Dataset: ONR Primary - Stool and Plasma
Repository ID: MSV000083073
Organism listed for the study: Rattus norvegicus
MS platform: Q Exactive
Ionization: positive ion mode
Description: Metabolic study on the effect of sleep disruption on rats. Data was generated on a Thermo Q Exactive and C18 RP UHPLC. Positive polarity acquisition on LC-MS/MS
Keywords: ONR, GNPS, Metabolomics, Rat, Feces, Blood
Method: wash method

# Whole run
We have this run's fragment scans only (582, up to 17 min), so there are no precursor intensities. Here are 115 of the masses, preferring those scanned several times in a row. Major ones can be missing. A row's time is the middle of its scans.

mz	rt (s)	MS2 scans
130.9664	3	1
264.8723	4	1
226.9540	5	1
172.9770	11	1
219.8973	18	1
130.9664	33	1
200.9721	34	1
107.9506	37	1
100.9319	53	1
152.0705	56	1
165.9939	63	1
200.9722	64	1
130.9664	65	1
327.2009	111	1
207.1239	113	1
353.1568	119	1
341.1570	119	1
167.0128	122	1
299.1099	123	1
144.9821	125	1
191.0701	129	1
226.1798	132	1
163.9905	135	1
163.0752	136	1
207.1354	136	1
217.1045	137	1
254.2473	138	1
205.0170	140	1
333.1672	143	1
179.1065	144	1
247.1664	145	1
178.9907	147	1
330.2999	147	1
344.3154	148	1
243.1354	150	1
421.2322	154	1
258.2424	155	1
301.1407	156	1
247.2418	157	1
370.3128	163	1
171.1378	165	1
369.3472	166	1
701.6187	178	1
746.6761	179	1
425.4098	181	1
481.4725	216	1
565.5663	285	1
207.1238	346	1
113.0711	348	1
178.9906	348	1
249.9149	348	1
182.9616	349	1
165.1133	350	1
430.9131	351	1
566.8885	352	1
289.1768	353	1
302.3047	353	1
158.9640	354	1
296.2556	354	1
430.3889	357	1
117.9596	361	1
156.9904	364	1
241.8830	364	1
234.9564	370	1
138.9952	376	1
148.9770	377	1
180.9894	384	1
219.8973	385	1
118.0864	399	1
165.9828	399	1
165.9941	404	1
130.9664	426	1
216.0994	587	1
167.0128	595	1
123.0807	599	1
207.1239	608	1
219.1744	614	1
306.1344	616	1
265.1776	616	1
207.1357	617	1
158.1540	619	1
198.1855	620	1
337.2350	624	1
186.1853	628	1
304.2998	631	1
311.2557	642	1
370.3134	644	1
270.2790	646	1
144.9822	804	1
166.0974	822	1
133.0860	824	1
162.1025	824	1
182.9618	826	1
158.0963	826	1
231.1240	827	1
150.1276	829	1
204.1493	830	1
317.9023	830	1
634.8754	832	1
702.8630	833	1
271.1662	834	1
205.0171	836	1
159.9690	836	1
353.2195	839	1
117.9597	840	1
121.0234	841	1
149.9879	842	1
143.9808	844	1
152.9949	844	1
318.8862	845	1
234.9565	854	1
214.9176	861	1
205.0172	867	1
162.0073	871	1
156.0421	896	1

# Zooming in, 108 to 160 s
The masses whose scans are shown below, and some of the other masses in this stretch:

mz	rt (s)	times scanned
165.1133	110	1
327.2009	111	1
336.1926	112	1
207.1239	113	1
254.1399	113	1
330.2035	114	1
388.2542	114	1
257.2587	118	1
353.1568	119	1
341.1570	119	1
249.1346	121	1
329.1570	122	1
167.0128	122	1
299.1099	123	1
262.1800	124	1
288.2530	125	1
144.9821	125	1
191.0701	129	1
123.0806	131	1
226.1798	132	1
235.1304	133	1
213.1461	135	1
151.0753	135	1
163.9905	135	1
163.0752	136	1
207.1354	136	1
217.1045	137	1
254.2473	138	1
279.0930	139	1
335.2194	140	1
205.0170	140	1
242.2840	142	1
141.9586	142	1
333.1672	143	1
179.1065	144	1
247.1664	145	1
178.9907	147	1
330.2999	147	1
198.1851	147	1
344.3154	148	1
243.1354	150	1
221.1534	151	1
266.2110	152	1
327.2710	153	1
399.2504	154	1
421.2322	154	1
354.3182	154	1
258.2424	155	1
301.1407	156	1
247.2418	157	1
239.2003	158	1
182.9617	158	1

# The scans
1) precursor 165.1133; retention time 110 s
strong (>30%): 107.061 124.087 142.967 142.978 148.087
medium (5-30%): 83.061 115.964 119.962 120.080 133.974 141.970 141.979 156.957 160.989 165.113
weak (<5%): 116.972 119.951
Ion formula probably C8H13N4+.

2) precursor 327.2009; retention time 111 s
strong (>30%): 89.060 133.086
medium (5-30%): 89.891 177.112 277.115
[M+H]+ of C14H30O8: heptaethylene glycol, OCCOCCOCCOCCOCCOCCOCCO. Confidence 0.97. Class: Organooxygen compounds.
Possible structures for C14H30O8 [M+H]+ (probability):
  heptaethylene glycol, OCCOCCOCCOCCOCCOCCOCCO: 97%
  other: 3%
Peaks:
  89.060 C4H9O2+ (*CCOCCO)
  133.086 C6H13O3+ (*CCOCCOCCO)
  177.112 C8H17O4+ (*CCOCCOCCOCCO)

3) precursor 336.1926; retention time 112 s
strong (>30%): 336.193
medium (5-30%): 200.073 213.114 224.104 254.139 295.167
Ion formula probably C18H22N7+. Confidence 0.84.
Peaks:
  213.114 C12H13N4+
  295.167 C16H19N6+
  336.193 C18H22N7+ precursor

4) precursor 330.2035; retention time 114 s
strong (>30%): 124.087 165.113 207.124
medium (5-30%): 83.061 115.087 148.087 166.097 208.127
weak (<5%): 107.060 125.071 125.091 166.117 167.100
Formula: undetermined. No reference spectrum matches.

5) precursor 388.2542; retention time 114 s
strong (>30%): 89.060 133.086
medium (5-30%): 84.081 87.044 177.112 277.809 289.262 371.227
Octaethylene glycol, OCCOCCOCCOCCOCCOCCOCCOCCO or a close isomer (C16H34O9, [M+NH4]+). Confidence 0.92. Class: Organooxygen compounds.
Possible structures for C16H34O9 [M+NH4]+ (probability):
  Octaethylene glycol, OCCOCCOCCOCCOCCOCCOCCOCCO: 45%
  other: 55%
Peaks:
  87.044 C4H7O2+
  89.060 C4H9O2+
  133.086 C6H13O3+
  177.112 C8H17O4+
  371.227 C16H35O9+

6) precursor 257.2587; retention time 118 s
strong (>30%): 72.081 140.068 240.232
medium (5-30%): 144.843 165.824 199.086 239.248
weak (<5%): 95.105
Losses from the precursor: NH3 to 240.232, H2O to 239.248. Formula: undetermined. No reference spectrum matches.

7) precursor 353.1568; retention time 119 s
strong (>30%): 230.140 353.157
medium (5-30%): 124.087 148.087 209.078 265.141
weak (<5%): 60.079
Formula: undetermined. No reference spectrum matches.

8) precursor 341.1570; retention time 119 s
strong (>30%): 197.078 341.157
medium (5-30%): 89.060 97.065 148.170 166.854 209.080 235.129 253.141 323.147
Ion formula probably C15H26NaO7+. Confidence 0.72.
Peaks:
  89.060 C4H9O2+
  97.065 C6H9O+
  197.078 C8H14NaO4+
  253.141 C12H22NaO4+
  323.147 C15H24NaO6+
  341.157 C15H26NaO7+ precursor

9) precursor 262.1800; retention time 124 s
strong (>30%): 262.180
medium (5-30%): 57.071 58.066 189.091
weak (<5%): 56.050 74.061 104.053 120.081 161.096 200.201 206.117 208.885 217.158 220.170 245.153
Ion formula C16H24NO2+; adduct and structure open. Confidence 1.00.
Peaks:
  56.050 C3H6N+
  57.071 C4H9+
  58.066 C3H8N+
  74.061 C3H8NO+
  120.081 C8H10N+
  161.096 C11H13O+
  189.091 C12H13O2+
  206.117 C12H16NO2+
  217.158 C15H21O+
  220.170 C14H22NO+
  245.153 C16H21O2+
  262.180 C16H24NO2+ precursor

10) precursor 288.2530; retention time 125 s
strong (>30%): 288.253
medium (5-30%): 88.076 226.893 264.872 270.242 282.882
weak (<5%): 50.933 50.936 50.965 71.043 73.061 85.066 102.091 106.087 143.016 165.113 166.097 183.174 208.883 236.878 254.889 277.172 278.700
Likely formula C16H33NO3 ([M+H]+, ion C16H34NO3+).

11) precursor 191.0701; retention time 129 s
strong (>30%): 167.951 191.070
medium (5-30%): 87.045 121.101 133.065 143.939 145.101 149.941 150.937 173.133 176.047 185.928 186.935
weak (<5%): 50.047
Formula: undetermined. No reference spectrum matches.

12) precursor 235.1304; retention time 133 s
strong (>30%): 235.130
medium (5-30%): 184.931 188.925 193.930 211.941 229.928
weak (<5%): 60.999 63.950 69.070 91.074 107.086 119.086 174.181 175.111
Ion formula probably C12H20NaO3+. Another ion of the same compound would help confirm this.

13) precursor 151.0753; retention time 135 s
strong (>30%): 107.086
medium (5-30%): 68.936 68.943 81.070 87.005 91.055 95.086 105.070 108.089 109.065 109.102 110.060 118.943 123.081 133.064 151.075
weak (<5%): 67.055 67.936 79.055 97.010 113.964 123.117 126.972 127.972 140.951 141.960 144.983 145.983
Ion formula C9H11O2+; adduct and structure open. A better scan would help confirm this. Confidence 0.98.
Peaks:
  67.055 C5H7+
  81.070 C6H9+
  91.055 C7H7+
  95.086 C7H11+
  105.070 C8H9+
  107.086 C8H11+
  109.065 C7H9O+
  123.081 C8H11O+
  133.064 C9H9O+
  151.075 C9H11O2+ precursor

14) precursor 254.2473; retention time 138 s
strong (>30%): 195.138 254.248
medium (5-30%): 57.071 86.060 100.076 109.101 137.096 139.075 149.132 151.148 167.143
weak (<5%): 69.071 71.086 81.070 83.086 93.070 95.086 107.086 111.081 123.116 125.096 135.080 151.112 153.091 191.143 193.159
Ion formula probably C16H32NO+. A better scan would help confirm this.

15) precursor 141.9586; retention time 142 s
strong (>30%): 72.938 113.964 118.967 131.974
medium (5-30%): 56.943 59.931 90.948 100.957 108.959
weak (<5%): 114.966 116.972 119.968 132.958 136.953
Likely inorganic or metal-containing ion. Confidence 0.80.

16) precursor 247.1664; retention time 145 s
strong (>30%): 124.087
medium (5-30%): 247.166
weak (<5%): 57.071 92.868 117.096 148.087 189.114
Ion formula probably C12H19N6+. Confidence 0.74.
Peaks:
  124.087 C6H10N3+
  247.166 C12H19N6+ precursor

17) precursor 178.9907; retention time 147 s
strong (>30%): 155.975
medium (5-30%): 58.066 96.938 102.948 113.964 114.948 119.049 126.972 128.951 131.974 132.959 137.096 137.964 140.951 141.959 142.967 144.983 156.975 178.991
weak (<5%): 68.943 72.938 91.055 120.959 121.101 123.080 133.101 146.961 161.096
Likely inorganic or metal-containing ion. Confidence 0.80.

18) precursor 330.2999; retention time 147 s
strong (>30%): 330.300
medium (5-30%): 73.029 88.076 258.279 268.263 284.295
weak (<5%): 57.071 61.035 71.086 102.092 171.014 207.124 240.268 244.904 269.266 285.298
Ion formula C19H40NO3+; adduct and structure open. Confidence 0.97.
Peaks:
  57.071 C4H9+
  71.086 C5H11+
  73.029 C3H5O2+
  88.076 C4H10NO+
  102.092 C5H12NO+
  240.268 C16H34N+
  258.279 C16H36NO+
  268.263 C17H34NO+
  284.295 C18H38NO+
  330.300 C19H40NO3+ precursor

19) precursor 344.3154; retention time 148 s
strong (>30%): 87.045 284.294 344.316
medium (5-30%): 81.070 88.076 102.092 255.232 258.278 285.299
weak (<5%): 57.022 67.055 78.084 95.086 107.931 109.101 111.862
Likely formula C20H41NO3 ([M+H]+, ion C20H42NO3+). Confidence 0.88.
Possible structures for C20H41NO3 [M+H]+ (probability):
  CCCCCCCCCCCCCCN(CCO)CCOC(C)=O (in silico): 19%
  other: 81%
Peaks:
  67.055 C5H7+
  81.070 C6H9+
  87.045 C4H7O2+
  88.076 C4H10NO+
  95.086 C7H11+
  102.092 C5H12NO+
  109.101 C8H13+
  255.232 C16H31O2+
  258.278 C16H36NO+
  284.294 C18H38NO+
  344.316 C20H42NO3+ precursor

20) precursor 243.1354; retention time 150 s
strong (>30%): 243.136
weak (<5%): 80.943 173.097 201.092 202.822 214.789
Ion formula probably C14H20NaO2+.

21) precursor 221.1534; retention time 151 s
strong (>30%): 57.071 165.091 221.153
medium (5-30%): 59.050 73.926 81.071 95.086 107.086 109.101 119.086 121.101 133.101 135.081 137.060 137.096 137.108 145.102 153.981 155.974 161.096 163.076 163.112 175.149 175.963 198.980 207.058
[M+H]+ of C14H20O2; best candidate, uncertain: 2,6-Di-tert-butyl-1,4-benzoquinone, CC(C)(C)C1=CC(=O)C=C(C(C)(C)C)C1=O. Confidence 0.58.
Possible structures for C14H20O2 [M+H]+ (probability):
  2,6-Di-tert-butyl-1,4-benzoquinone, CC(C)(C)C1=CC(=O)C=C(C(C)(C)C)C1=O: 58%
  CC(C)(C)C1=CC(=O)C(C(C)(C)C)=CC1=O: 13%
  3,5-Di-tert-butyl-o-benzoquinone, CC(C)(C)C1=CC(=O)C(=O)C(C(C)(C)C)=C1: 5%
  other: 24%
Peaks:
  57.071 C4H9+
  59.050 C3H7O+
  81.071 C6H9+
  95.086 C7H11+
  107.086 C8H11+
  109.101 C8H13+
  119.086 C9H11+
  121.101 C9H13+
  133.101 C10H13+
  135.081 C9H11O+
  137.060 C8H9O2+
  137.096 C9H13O+
  145.102 C11H13+
  161.096 C11H13O+
  163.076 C10H11O2+
  163.112 C11H15O+
  165.091 C10H13O2+
  175.149 C13H19+
  221.153 C14H21O2+ precursor

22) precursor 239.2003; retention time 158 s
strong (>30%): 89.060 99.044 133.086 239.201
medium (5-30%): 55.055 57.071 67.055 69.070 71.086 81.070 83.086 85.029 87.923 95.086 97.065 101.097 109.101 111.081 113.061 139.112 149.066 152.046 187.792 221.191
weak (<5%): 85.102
Ion formula C15H27O2+; adduct and structure open. Confidence 1.00.
Peaks:
  55.055 C4H7+
  57.071 C4H9+
  67.055 C5H7+
  69.070 C5H9+
  71.086 C5H11+
  81.070 C6H9+
  83.086 C6H11+
  85.029 C4H5O2+
  85.102 C6H13+
  95.086 C7H11+
  97.065 C6H9O+
  99.044 C5H7O2+
  101.097 C6H13O+
  109.101 C8H13+
  111.081 C7H11O+
  113.061 C6H9O2+
  139.112 C9H15O+
  221.191 C15H25O+
  239.201 C15H27O2+ precursor

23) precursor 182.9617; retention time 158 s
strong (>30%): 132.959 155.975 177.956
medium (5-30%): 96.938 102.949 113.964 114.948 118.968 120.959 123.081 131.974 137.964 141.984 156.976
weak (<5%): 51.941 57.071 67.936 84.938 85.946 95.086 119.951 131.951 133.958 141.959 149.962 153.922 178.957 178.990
Likely inorganic or metal-containing ion. Confidence 0.80.

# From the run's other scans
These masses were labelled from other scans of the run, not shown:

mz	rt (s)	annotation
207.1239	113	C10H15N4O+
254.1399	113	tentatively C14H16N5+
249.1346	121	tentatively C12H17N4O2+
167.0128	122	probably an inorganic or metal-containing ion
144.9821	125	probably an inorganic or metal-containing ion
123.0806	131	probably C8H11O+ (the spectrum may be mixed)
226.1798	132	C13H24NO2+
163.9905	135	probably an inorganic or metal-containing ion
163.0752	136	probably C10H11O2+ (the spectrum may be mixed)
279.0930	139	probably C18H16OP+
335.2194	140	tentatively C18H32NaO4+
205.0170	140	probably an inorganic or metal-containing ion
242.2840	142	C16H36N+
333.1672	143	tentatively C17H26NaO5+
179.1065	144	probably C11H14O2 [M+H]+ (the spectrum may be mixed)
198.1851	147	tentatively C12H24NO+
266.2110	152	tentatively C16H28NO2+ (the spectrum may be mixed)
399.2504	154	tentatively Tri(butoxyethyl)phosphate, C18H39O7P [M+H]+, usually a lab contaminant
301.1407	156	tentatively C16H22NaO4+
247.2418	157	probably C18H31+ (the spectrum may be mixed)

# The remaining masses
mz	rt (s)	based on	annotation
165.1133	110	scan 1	tentatively C8H13N4+
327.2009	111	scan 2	heptaethylene glycol, C14H30O8 [M+H]+, usually a lab contaminant
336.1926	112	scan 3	tentatively C18H22N7+
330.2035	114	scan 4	unknown
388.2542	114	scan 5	Octaethylene glycol or an isomer, C16H34O9 [M+NH4]+, usually a lab contaminant
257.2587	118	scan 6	unknown
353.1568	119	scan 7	unknown
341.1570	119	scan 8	tentatively C15H26NaO7+
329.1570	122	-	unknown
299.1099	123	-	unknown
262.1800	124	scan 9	C16H24NO2+
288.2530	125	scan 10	probably C16H33NO3 [M+H]+
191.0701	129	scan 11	unknown
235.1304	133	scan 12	tentatively C12H20NaO3+
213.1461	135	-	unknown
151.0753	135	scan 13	probably C9H11O2+
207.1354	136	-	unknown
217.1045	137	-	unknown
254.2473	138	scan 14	tentatively C16H32NO+
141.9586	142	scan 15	probably an inorganic or metal-containing ion
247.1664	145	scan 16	tentatively C12H19N6+
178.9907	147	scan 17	probably an inorganic or metal-containing ion
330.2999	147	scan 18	C19H40NO3+
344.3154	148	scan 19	probably C20H41NO3 [M+H]+
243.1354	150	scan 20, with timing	probably [M+Na]+ of the molecule that gives 221.1534 (tentatively 2,6-Di-tert-butyl-1,4-benzoquinone), usually a lab contaminant
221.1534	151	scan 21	tentatively 2,6-Di-tert-butyl-1,4-benzoquinone, C14H20O2 [M+H]+, usually a lab contaminant
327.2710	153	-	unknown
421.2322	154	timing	probably [M+Na]+ of the molecule that gives 399.2504 (tentatively Tri(butoxyethyl)phosphate), usually a lab contaminant
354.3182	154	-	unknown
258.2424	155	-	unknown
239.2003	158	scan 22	C15H27O2+
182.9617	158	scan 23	probably an inorganic or metal-containing ion

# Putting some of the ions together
- At 151 s, 2 masses probably come from one molecule, tentatively 2,6-Di-tert-butyl-1,4-benzoquinone (C14H20O2), usually a lab contaminant: 221.1534 [M+H]+ and 243.1354 [M+Na]+.
- At 154 s, 2 masses probably come from one molecule, tentatively Tri(butoxyethyl)phosphate (C18H39O7P), usually a lab contaminant: 399.2504 [M+H]+ and 421.2322 [M+Na]+.